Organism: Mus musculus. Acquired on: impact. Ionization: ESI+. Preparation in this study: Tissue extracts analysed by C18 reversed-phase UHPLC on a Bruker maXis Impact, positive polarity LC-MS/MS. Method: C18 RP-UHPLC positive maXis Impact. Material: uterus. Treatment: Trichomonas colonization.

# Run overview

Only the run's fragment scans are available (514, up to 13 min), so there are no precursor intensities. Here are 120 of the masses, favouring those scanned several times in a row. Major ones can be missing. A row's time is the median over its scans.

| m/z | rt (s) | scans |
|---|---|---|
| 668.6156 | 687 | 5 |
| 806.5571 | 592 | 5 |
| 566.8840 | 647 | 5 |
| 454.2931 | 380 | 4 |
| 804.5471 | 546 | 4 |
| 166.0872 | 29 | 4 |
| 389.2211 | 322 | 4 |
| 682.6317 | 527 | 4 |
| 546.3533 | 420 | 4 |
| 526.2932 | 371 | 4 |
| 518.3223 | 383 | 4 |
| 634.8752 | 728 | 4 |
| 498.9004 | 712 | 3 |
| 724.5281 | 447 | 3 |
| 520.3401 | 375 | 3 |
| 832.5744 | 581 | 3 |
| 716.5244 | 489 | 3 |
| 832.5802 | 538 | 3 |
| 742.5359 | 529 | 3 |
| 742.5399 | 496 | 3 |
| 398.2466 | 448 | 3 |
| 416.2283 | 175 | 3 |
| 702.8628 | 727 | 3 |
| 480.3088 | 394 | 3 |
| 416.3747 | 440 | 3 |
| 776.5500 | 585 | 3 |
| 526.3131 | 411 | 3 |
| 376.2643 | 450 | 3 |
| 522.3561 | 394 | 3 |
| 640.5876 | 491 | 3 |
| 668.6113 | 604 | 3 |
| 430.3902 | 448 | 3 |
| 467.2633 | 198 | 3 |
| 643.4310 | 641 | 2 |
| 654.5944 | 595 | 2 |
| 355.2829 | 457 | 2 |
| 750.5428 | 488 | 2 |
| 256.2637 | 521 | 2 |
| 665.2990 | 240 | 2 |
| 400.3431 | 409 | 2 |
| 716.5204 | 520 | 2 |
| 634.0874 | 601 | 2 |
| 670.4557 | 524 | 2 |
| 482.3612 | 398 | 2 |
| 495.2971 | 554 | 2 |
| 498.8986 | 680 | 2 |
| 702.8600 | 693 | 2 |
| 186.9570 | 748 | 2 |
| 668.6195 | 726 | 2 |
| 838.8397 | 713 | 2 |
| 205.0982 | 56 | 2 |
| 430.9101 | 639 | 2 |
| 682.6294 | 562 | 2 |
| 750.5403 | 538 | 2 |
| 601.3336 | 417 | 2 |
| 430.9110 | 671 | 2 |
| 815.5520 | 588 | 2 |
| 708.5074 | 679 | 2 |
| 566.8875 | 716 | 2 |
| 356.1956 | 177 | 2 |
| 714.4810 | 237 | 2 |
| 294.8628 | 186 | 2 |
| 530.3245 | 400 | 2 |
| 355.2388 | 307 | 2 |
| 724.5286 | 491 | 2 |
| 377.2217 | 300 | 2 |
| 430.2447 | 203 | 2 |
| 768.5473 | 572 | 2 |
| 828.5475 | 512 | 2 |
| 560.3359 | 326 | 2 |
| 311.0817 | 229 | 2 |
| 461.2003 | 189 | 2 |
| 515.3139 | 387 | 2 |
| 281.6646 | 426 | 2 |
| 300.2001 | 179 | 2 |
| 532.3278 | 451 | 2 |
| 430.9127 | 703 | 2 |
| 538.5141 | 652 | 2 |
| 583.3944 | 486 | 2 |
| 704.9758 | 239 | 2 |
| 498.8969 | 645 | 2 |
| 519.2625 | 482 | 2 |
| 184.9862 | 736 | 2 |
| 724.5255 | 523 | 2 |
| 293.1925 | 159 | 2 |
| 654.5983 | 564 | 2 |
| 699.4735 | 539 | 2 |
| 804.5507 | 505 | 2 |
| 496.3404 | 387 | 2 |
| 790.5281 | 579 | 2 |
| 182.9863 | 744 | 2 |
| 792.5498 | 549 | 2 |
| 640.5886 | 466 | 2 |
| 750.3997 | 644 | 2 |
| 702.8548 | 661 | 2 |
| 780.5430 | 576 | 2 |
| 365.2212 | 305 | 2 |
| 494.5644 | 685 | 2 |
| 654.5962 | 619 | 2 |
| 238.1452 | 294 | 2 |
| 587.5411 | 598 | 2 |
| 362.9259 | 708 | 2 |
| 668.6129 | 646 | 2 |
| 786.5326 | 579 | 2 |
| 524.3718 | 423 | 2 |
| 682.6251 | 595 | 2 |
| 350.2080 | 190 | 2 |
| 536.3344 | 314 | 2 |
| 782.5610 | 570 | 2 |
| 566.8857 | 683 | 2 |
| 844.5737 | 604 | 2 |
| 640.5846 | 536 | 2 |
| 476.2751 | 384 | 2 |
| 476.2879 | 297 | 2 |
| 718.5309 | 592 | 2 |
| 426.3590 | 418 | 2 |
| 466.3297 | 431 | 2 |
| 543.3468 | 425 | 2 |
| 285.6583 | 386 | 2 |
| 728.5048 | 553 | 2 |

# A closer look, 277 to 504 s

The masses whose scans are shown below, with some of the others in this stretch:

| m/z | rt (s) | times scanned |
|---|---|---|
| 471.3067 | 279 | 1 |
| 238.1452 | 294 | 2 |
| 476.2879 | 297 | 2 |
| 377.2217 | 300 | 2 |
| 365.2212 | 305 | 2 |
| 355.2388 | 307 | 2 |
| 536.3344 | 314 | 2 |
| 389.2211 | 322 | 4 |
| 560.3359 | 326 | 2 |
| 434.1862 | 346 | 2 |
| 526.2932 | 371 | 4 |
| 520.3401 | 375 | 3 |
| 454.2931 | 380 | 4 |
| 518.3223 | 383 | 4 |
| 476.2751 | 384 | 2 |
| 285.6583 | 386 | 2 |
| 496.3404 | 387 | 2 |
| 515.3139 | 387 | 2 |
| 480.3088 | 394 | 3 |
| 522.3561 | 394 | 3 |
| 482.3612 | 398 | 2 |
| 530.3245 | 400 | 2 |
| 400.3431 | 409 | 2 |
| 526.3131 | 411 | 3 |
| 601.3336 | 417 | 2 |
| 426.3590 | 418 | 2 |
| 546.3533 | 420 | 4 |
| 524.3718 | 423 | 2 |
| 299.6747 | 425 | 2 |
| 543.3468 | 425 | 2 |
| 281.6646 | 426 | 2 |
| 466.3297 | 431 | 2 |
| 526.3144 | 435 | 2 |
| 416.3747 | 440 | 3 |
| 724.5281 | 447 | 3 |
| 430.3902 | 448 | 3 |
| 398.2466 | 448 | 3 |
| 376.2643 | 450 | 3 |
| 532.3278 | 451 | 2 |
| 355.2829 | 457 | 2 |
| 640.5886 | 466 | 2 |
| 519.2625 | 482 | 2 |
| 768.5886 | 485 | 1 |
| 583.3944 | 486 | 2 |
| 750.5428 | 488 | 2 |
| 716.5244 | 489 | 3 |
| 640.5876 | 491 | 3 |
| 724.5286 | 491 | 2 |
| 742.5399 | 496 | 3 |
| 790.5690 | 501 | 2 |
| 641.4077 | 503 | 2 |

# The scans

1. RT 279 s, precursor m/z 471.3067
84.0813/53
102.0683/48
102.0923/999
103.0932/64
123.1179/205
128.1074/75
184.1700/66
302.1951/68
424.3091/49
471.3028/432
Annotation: C24H43N2O7+; most likely C24H42N2O7 as [M+H]+. No structure assigned. Confidence 0.80.

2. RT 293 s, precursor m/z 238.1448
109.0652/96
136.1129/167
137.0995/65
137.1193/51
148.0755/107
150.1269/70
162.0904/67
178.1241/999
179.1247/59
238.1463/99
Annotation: Mass differences fit C2H4O2 to 178.1241. C13H20NO3+; most likely C13H19NO3 as [M+H]+. No structure assigned. Confidence 0.85.

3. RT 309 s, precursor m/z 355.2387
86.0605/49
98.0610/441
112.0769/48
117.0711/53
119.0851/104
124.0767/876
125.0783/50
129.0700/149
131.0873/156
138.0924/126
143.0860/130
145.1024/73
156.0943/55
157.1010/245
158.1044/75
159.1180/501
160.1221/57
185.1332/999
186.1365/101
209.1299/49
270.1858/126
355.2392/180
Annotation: Tentative composition C22H31N2O2+. Confidence 0.77.

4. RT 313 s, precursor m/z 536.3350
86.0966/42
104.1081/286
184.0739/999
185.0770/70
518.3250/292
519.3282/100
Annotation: C26H51NO8P+; most likely C26H50NO8P as [M+H]+. No structure assigned. Confidence 0.81. Class: Glycerophospholipids.

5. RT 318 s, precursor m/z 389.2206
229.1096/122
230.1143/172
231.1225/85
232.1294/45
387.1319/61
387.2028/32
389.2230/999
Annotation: Tentative composition C23H30N2NaO2+. A better scan would help confirm this.

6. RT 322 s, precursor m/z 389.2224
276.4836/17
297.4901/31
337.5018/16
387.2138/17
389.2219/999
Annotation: Tentative composition C23H30N2NaO2+. A better scan would help confirm this.

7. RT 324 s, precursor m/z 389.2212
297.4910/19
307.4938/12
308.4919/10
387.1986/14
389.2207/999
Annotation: Tentative composition C23H30N2NaO2+. A better scan would help confirm this.

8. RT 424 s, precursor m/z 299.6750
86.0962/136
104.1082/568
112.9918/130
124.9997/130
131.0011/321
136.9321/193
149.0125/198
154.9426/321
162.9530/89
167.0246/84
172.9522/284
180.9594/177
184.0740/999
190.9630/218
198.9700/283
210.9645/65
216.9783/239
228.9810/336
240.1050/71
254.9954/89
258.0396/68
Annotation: Low-mass fragments fit 86.0962 C5H12N+. No formula scored well. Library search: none.

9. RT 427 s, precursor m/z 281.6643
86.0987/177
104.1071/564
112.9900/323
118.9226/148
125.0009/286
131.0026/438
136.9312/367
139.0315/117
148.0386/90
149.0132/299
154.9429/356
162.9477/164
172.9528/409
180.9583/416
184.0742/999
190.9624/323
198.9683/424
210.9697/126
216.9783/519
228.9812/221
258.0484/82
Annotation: Reads as inorganic or metal-containing ion. A better scan would help confirm this. Confidence 0.68.

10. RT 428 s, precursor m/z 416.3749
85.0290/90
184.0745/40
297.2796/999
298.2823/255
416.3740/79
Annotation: Tentative composition C24H50NO4+. Confidence 0.75.
Ranked candidates for C24H50NO4 [M]+: CCCCCCCCCCCCCCCCC(=O)OCC[N+](C)(CCO)CCO (in silico) 0.11; none of these 0.89

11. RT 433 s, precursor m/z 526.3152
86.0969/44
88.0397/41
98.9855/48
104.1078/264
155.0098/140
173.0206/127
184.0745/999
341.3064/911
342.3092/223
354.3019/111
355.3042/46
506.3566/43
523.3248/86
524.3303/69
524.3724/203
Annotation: A weak lead: LPS 18:0, C24H48NO9P, [M+H]+. Confidence 0.57.

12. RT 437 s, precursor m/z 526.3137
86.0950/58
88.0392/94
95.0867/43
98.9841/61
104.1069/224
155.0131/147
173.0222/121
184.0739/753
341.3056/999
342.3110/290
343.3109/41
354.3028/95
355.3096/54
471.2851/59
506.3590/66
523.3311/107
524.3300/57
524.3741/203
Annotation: A weak lead: LPS 18:0, C24H48NO9P, [M+H]+. Confidence 0.57.

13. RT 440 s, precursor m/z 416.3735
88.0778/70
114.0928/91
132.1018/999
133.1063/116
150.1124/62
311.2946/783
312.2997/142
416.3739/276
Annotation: Tentative composition C24H50NO4+. Another ion of the same compound would help confirm this.

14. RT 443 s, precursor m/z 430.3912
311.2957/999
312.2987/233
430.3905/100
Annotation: Tentatively bis(2-hydroxyethyl)-methyl-(2-octadecanoyloxyethyl)azanium, CCCCCCCCCCCCCCCCCC(=O)OCC[N+](C)(CCO)CCO or a related isomer (C25H52NO4, [M]+). Confidence 0.62.

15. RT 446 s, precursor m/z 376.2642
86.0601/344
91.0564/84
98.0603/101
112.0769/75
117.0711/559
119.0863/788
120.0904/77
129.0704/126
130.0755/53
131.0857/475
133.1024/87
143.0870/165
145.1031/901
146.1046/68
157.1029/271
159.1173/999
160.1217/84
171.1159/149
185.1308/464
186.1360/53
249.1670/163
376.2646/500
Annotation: C26H34NO+; most likely C26H33NO as [M+H]+. No structure assigned. Confidence 0.87.

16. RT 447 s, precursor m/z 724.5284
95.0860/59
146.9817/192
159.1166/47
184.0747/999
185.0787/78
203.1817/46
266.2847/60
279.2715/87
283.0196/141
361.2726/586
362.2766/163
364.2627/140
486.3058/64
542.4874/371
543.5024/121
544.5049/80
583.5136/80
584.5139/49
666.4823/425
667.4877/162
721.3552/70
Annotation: Composition C41H75NO7P+; not identified further.

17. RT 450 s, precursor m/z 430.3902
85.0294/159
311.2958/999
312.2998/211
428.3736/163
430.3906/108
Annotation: Tentative composition C25H52NO4+. Confidence 0.69.
Ranked candidates for C25H52NO4 [M]+: bis(2-hydroxyethyl)-methyl-(2-octadecanoyloxyethyl)azanium, CCCCCCCCCCCCCCCCCC(=O)OCC[N+](C)(CCO)CCO 0.21; none of these 0.79

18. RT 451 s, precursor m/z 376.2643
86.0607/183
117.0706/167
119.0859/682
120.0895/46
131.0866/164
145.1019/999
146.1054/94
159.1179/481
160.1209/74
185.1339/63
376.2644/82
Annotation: Tentative composition C26H34NO+. Confidence 0.58.

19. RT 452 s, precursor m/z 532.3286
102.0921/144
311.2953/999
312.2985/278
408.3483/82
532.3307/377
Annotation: Low-mass fragments fit 102.0921 C5H12NO+. Tentative formulas, best first: C30H46NO7+ 0.48. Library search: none.

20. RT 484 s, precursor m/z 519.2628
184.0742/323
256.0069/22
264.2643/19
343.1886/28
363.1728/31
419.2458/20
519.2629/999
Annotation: Tentative formulas, best first: C25H45O7P2+ 0.17. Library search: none.

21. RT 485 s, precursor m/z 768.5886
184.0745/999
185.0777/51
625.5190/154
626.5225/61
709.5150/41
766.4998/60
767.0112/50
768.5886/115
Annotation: [M+H]+ of PC O-36:4, C44H82NO7P. Confidence 0.90.

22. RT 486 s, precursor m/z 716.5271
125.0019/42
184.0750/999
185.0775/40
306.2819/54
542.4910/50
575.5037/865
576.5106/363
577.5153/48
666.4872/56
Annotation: Composition C39H75NO8P+; not identified further. A better scan would help confirm this.

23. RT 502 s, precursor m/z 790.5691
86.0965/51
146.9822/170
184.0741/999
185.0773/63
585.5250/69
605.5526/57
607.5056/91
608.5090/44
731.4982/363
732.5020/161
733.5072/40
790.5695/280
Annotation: Mass differences fit C3H9N to 731.4982. Tentative composition C44H82NNaO7P+. Confidence 0.74. Class: Glycerophospholipids.

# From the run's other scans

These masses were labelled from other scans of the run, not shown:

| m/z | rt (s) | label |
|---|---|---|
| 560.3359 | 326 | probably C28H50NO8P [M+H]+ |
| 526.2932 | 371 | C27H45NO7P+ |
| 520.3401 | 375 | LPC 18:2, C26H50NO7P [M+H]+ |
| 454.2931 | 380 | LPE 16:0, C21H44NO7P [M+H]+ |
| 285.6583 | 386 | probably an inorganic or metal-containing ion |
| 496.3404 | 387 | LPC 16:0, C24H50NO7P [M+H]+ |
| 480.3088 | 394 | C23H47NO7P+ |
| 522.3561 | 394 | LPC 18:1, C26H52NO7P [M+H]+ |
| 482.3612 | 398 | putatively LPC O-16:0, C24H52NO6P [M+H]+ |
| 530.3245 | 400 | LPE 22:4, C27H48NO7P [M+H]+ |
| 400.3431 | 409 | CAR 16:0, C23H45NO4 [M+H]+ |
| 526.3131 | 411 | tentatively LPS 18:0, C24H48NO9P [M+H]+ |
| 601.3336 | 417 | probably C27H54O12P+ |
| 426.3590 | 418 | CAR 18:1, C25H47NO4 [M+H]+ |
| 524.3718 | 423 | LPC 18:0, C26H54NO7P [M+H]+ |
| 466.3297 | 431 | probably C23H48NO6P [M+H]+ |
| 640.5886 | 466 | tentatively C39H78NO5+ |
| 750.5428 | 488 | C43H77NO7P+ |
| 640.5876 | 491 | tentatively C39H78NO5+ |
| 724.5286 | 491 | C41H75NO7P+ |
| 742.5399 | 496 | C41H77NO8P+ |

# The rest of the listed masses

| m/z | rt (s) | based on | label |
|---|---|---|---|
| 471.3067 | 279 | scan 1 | probably C24H42N2O7 [M+H]+ |
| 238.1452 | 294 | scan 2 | probably C13H19NO3 [M+H]+ |
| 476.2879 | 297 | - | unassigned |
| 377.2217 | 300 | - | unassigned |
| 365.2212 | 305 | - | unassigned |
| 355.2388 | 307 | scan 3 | tentatively C22H31N2O2+ |
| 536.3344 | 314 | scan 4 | probably C26H50NO8P [M+H]+ |
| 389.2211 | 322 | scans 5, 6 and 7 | tentatively C23H30N2NaO2+ |
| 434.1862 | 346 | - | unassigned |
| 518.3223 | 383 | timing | probably [M+Na]+ of the molecule that gives 496.3404 (LPC 16:0) |
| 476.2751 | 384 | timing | probably [M+Na]+ of the molecule that gives 454.2931 (LPE 16:0) |
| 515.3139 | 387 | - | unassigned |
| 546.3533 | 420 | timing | probably [M+Na]+ of the molecule that gives 524.3718 (LPC 18:0) |
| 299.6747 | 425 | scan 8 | unassigned |
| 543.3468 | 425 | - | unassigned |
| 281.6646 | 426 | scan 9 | probably an inorganic or metal-containing ion |
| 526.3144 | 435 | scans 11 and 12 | tentatively LPS 18:0, C24H48NO9P [M+H]+ |
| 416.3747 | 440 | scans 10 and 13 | tentatively C24H50NO4+ |
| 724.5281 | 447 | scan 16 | probably C41H75NO7P+ |
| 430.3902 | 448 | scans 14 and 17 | tentatively bis(2-hydroxyethyl)-methyl-(2-octadecanoyloxyethyl)azanium or an isomer, C25H52NO4 [M]+, usually a lab contaminant |
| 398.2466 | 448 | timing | probably [M+Na]+ of the molecule that gives 376.2643 (C26H33NO) |
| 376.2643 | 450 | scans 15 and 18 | probably C26H33NO [M+H]+ |
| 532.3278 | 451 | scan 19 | unassigned |
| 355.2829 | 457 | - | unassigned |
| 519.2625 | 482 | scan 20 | unassigned |
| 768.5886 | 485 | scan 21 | PC O-36:4, C44H82NO7P [M+H]+ |
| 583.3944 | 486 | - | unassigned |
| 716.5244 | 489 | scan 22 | probably C39H75NO8P+ |
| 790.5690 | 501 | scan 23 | tentatively C44H82NNaO7P+ |
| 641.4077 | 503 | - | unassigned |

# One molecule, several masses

- At 380 s, 2 masses probably come from one molecule, LPE 16:0 (C21H44NO7P): 454.2931 [M+H]+ and 476.2751 [M+Na]+.
- At 387 s, 2 masses probably come from one molecule, LPC 16:0 (C24H50NO7P): 496.3404 [M+H]+ and 518.3223 [M+Na]+.
- At 423 s, 2 masses probably come from one molecule, LPC 18:0 (C26H54NO7P): 524.3718 [M+H]+ and 546.3533 [M+Na]+.
- At 450 s, 2 masses probably come from one molecule, C26H33NO: 376.2643 [M+H]+ and 398.2466 [M+Na]+.